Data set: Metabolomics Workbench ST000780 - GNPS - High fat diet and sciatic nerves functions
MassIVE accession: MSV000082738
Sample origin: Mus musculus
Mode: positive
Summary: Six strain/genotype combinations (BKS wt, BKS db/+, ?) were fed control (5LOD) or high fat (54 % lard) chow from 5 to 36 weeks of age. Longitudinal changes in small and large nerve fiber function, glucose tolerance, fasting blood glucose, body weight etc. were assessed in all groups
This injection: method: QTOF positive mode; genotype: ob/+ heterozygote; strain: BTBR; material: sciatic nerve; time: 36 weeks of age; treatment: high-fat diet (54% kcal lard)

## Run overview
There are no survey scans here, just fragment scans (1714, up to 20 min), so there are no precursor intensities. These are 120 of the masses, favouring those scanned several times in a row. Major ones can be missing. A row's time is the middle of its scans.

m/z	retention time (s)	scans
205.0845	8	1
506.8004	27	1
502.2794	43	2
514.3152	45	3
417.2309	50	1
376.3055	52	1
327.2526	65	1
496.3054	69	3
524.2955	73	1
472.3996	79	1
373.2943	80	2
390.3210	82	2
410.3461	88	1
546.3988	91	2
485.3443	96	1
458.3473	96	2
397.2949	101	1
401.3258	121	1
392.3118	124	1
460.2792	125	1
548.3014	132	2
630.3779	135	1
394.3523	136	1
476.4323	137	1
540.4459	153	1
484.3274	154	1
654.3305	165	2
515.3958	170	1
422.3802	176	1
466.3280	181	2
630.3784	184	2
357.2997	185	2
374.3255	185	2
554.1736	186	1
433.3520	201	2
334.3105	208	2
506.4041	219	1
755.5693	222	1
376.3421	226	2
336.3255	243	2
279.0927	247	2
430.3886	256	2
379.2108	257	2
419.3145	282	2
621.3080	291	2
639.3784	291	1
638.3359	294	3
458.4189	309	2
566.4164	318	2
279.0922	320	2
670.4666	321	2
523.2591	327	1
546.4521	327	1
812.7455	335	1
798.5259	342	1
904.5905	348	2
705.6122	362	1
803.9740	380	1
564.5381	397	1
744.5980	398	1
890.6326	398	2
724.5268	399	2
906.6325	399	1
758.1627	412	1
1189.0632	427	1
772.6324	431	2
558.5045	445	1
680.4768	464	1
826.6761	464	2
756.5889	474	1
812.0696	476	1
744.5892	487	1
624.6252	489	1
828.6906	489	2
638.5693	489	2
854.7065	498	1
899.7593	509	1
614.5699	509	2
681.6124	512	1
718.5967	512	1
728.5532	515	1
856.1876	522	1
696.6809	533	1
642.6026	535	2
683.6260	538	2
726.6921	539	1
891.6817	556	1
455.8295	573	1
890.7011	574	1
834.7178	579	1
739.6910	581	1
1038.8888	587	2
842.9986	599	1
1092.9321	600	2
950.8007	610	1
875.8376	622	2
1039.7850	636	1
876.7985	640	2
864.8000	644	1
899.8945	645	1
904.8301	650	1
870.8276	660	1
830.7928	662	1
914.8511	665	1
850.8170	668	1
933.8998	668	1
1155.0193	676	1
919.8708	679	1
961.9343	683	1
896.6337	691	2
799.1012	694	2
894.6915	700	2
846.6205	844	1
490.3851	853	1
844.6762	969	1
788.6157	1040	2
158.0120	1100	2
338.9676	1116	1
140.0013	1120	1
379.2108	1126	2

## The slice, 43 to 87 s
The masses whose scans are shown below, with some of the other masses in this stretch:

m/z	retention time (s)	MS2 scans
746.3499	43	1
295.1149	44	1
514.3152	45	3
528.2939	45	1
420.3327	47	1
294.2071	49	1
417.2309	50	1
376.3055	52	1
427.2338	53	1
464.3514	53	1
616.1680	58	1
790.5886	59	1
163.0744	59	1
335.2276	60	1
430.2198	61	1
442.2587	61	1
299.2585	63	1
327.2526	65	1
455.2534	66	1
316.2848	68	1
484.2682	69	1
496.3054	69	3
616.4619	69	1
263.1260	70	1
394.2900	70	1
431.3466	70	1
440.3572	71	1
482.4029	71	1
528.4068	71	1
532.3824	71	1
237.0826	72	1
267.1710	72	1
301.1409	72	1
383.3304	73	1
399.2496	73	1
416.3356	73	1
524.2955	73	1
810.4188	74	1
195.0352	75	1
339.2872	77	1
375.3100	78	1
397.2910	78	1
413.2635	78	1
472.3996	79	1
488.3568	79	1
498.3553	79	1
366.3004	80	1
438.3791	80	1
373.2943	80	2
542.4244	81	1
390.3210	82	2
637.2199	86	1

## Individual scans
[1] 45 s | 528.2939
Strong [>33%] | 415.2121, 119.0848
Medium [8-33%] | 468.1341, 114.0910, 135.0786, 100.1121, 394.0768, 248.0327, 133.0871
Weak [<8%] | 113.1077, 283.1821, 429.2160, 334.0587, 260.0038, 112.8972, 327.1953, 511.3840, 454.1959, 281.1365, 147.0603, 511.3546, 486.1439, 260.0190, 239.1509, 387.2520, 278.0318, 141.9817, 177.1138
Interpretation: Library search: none. Formula: undetermined. Small ions: 133.0871 C6H13O3+, 113.1077 C6H13N2+, 100.1121 C6H14N+.

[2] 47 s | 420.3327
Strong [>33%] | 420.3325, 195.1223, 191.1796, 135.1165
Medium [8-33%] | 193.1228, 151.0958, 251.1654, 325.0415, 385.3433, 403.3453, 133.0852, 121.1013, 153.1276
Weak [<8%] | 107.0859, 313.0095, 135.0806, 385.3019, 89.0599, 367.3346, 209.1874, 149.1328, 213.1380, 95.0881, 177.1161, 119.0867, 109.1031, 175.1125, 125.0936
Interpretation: Ion C22H46NO6+, likely [M+NH4]+ of C22H42O6; structure open. Confidence 0.79.
Peak assignments: 107.0859 C8H11+; 119.0867 C9H11+; 121.1013 C9H13+; 135.0806 C9H11O+; 135.1165 C10H15+; 149.1328 C11H17+; 153.1276 C10H17O+; 175.1125 C12H15O+; 191.1796 C14H23+; 193.1228 C12H17O2+; 195.1223 C8H19O5+; 420.3325 C22H46NO6+ precursor

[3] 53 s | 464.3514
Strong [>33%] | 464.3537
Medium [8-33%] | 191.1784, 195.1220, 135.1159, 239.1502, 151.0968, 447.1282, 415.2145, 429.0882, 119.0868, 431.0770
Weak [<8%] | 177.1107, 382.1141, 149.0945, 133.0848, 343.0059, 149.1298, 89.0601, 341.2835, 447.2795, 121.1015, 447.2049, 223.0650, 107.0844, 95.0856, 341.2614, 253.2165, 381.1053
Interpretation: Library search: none. Formula: undetermined. Small ions: 121.1015 C9H13+, 119.0868 C9H11+, 95.0856 C7H11+, 89.0601 C4H9O2+.

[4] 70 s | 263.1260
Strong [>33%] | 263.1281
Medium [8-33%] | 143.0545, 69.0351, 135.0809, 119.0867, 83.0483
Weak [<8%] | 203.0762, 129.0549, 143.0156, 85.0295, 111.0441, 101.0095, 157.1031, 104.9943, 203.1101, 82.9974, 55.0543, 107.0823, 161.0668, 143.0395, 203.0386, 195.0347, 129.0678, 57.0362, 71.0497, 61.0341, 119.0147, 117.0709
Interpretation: Tentative composition C15H19O4+. This scan alone may not settle the call.

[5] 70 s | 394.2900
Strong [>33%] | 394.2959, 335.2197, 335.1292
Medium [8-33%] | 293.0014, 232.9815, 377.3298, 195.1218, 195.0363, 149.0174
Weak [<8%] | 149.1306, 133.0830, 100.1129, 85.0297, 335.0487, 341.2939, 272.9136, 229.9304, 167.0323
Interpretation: Tentatively the lipid CAR 14:0 (C21H41NO4, [M+Na]+).

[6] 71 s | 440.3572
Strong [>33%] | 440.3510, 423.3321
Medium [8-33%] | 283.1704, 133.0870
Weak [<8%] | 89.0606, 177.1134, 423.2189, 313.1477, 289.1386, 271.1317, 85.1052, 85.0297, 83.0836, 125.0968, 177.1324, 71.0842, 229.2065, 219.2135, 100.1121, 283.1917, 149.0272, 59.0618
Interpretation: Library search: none. Formula: undetermined. Losses from the precursor: NH3 to 423.3321. Small ions: 133.0870 C6H13O3+, 89.0606 C4H9O2+. Possible markers: 133.0870 (polyethylene glycol unit), 89.0606 (polyethylene glycol unit).

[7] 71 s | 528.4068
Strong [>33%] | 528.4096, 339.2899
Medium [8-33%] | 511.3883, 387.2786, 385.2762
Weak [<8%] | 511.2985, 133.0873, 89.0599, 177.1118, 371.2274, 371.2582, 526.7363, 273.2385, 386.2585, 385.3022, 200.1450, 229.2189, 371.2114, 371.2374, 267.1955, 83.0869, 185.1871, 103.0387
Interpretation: Tentative composition C26H58NO9+.

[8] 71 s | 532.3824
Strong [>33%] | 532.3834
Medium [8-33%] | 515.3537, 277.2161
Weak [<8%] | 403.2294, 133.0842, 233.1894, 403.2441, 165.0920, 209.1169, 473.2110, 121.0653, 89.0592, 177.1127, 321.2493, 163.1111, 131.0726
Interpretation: Ion formula C28H54NO8+; adduct and structure open. This scan alone may not settle the call.

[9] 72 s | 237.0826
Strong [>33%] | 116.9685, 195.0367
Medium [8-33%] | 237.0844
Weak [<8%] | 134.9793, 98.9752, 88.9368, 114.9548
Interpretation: Reads as inorganic or metal-containing ion. Confidence 0.93.

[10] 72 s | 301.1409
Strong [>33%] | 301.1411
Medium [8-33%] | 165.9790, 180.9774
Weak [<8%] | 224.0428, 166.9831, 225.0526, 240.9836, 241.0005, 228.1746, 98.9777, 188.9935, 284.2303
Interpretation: Tentative composition C16H22NaO4+.

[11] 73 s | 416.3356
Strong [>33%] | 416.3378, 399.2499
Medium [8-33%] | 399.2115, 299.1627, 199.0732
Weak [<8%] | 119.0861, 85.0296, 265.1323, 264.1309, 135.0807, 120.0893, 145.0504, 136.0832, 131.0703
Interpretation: Tentative composition C23H46NO5+.

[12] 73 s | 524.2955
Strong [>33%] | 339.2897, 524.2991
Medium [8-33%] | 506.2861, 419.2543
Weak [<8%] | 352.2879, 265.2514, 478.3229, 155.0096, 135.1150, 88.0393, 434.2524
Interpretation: Tentatively the lipid LPS 18:1 (C24H46NO9P, [M+H]+). Confidence 0.52.
Peak assignments: 339.2897 C21H39O3+; 352.2879 C21H38NO3+; 419.2543 C21H40O6P+; 506.2861 C24H45NO8P+; 524.2991 C24H47NO9P+ precursor

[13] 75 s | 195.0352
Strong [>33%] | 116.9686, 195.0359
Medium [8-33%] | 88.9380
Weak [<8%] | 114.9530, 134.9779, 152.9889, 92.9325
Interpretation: Reads as inorganic or metal-containing ion. Confidence 0.80.

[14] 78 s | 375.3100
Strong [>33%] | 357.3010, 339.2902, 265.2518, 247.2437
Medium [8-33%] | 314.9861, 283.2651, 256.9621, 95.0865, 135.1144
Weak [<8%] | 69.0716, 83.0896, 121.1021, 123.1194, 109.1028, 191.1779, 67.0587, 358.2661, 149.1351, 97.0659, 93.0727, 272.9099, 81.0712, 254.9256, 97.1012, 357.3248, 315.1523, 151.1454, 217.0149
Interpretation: Tentatively the lipid MG 18:0;O (C21H42O5, [M+H]+). Confidence 0.67.
Peak assignments: 81.0712 C6H9+; 95.0865 C7H11+; 97.0659 C6H9O+; 121.1021 C9H13+; 247.2437 C18H31+; 265.2518 C18H33O+; 283.2651 C18H35O2+; 339.2902 C21H39O3+; 357.3010 C21H41O4+

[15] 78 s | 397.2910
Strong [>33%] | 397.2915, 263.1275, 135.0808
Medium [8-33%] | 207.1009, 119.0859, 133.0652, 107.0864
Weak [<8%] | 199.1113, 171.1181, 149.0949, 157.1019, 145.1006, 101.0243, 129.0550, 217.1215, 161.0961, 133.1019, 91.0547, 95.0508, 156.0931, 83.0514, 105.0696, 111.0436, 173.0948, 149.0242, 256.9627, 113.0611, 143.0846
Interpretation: Appears at about the same time as scan 14, and together they fit one molecule, C21H42O5, as [M+H]+ there and [M+Na]+ here. That would make the ion C21H42NaO5+.
Peak assignments: 91.0547 C7H7+; 101.0243 C4H5O3+; 105.0696 C8H9+; 107.0864 C8H11+; 111.0436 C6H7O2+; 113.0611 C6H9O2+; 119.0859 C9H11+; 129.0550 C6H9O3+; 133.0652 C9H9O+; 133.1019 C10H13+; 135.0808 C9H11O+; 145.1006 C11H13+; 149.0949 C8H14NaO+; 157.1019 C12H13+; 161.0961 C11H13O+; 171.1181 C13H15+; 397.2915 C21H42NaO5+ precursor

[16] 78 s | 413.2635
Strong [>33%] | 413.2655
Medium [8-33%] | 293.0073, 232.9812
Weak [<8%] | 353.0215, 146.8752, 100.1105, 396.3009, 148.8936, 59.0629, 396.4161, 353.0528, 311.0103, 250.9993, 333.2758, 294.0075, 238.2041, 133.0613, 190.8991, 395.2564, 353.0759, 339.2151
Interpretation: Comes out with scan 14, and the two masses fit one molecule, C21H42O5, as [M+H]+ there and [M+K]+ here. Going by this scan only: Tentative composition C24H38NaO4+.

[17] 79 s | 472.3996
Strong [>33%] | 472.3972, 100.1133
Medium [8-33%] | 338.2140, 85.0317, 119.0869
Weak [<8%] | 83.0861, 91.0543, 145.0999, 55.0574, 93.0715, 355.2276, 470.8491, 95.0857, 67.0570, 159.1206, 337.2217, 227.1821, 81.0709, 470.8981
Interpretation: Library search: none. Ranked ion formulas (unconfirmed): C27H54NO5+ 0.62. Under C27H54NO5+: assigned ions: 119.0869 C9H11+, 95.0857 C7H11+, 91.0543 C7H7+, 83.0861 C6H11+, 81.0709 C6H9+.

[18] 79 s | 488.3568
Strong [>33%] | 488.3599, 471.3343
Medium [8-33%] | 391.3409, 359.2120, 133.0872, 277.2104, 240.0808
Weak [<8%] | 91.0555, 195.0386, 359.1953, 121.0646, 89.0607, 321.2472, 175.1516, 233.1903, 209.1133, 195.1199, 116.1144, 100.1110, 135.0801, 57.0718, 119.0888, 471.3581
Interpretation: Ion C26H50NO7+, likely [M+NH4]+ of C26H46O7; structure open. Confidence 0.92. Likely class: Benzene and substituted derivatives. This scan alone may not settle the call.
Peak assignments: 91.0555 C7H7+; 121.0646 C8H9O+; 233.1903 C16H25O+; 391.3409 C22H47O5+; 471.3343 C26H47O7+; 488.3599 C26H50NO7+ precursor
Possible structures for C26H46O7 [M+NH4]+ (probability): CC(C)(C)CC(C)(C)c1ccc(OCCOCCOCCOCCOCCOCCO)cc1 0.47; something else 0.53

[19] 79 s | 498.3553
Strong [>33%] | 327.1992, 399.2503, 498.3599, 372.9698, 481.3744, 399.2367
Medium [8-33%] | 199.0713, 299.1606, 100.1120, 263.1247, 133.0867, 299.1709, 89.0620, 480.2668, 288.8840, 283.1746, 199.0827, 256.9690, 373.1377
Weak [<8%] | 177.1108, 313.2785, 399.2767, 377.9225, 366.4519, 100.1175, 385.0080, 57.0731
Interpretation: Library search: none. Formula: undetermined. Small ions: 133.0867 C6H13O3+, 100.1120 C6H14N+. Possible markers: 133.0867 (polyethylene glycol unit).

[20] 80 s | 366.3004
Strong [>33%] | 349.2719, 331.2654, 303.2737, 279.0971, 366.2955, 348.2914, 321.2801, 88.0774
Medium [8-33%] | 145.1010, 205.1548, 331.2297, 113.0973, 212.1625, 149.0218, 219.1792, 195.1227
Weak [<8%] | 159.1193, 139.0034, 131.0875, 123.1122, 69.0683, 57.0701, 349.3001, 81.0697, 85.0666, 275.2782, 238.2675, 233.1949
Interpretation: Ion formula C22H40NO3+; adduct and structure open.

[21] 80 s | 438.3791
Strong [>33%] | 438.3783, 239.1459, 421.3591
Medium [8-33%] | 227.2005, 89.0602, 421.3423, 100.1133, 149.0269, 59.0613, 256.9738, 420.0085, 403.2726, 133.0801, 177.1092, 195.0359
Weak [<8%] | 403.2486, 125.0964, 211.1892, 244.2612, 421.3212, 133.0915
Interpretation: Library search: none. Formula: undetermined. Small ions: 100.1133 C6H14N+, 89.0602 C4H9O2+, 59.0613 C2H7N2+. Possible markers: 89.0602 (polyethylene glycol unit).

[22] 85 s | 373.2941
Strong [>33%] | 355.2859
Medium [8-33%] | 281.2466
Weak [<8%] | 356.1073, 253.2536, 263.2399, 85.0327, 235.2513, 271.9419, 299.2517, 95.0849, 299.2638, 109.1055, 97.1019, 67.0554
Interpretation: Tentatively the lipid MG 18:1;O (C21H40O5, [M+H]+). Confidence 0.66.
Peak assignments: 253.2536 C17H33O+; 281.2466 C18H33O2+; 355.2859 C21H39O4+

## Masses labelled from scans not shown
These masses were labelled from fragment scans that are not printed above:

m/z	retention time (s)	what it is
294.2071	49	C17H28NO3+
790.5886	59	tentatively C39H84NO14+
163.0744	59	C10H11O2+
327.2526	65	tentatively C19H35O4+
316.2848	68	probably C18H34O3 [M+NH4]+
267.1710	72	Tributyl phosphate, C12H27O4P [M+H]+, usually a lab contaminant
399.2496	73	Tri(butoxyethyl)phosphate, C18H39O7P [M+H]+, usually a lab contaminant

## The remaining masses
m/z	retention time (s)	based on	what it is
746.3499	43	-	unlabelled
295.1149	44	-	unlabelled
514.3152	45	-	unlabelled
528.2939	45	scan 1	unlabelled
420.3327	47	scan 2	probably C22H42O6 [M+NH4]+
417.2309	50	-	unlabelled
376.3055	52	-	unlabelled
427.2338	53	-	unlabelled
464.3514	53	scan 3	unlabelled
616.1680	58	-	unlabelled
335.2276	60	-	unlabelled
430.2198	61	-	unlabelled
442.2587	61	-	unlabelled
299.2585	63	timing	probably [M+H]+ of the molecule that gives 316.2848 (C18H34O3)
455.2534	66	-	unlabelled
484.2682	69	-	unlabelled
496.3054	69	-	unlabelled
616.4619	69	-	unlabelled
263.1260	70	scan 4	tentatively C15H19O4+
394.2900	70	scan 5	tentatively CAR 14:0, C21H41NO4 [M+Na]+
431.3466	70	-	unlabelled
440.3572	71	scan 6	unlabelled
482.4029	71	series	likely an ethoxylated polymer, in a series with steps of C2H4O
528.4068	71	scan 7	tentatively C26H58NO9+
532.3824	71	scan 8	probably C28H54NO8+
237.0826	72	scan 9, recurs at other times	probably an inorganic or metal-containing ion (perhaps background, or a peak's tail)
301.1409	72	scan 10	tentatively C16H22NaO4+
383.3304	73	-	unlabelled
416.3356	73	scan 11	tentatively C23H46NO5+
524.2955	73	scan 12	tentatively LPS 18:1, C24H46NO9P [M+H]+
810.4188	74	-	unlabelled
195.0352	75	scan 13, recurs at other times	probably an inorganic or metal-containing ion (perhaps background, or a peak's tail)
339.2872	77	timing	probably [M+H-2H2O]+ of the molecule that gives 375.3100 (tentatively MG 18:0;O)
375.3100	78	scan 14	tentatively MG 18:0;O, C21H42O5 [M+H]+
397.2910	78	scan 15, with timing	probably [M+Na]+ of the molecule that gives 375.3100 (tentatively MG 18:0;O)
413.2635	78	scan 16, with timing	tentatively C24H38NaO4+, though it may just be [M+K]+ of the molecule that gives 375.3100 (tentatively MG 18:0;O)
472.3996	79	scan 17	unlabelled
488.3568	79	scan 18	probably C26H46O7 [M+NH4]+
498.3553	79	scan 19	unlabelled
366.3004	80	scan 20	probably C22H40NO3+
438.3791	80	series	likely an ethoxylated polymer, in a series with steps of C2H4O
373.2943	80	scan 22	tentatively MG 18:1;O, C21H40O5 [M+H]+
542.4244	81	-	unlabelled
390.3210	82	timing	probably [M+NH4]+ of the molecule that gives 373.2943 (tentatively MG 18:1;O)
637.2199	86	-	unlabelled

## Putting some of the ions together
- At 68 s, 2 masses probably come from one molecule, C18H34O3: 316.2848 [M+NH4]+ and 299.2585 [M+H]+.
- At 78 s, 3 masses probably come from one molecule, tentatively MG 18:0;O (C21H42O5): 375.3100 [M+H]+, 397.2910 [M+Na]+ and 339.2872 [M+H-2H2O]+.
- At 80 s, 2 masses probably come from one molecule, tentatively MG 18:1;O (C21H40O5): 373.2943 [M+H]+ and 390.3210 [M+NH4]+.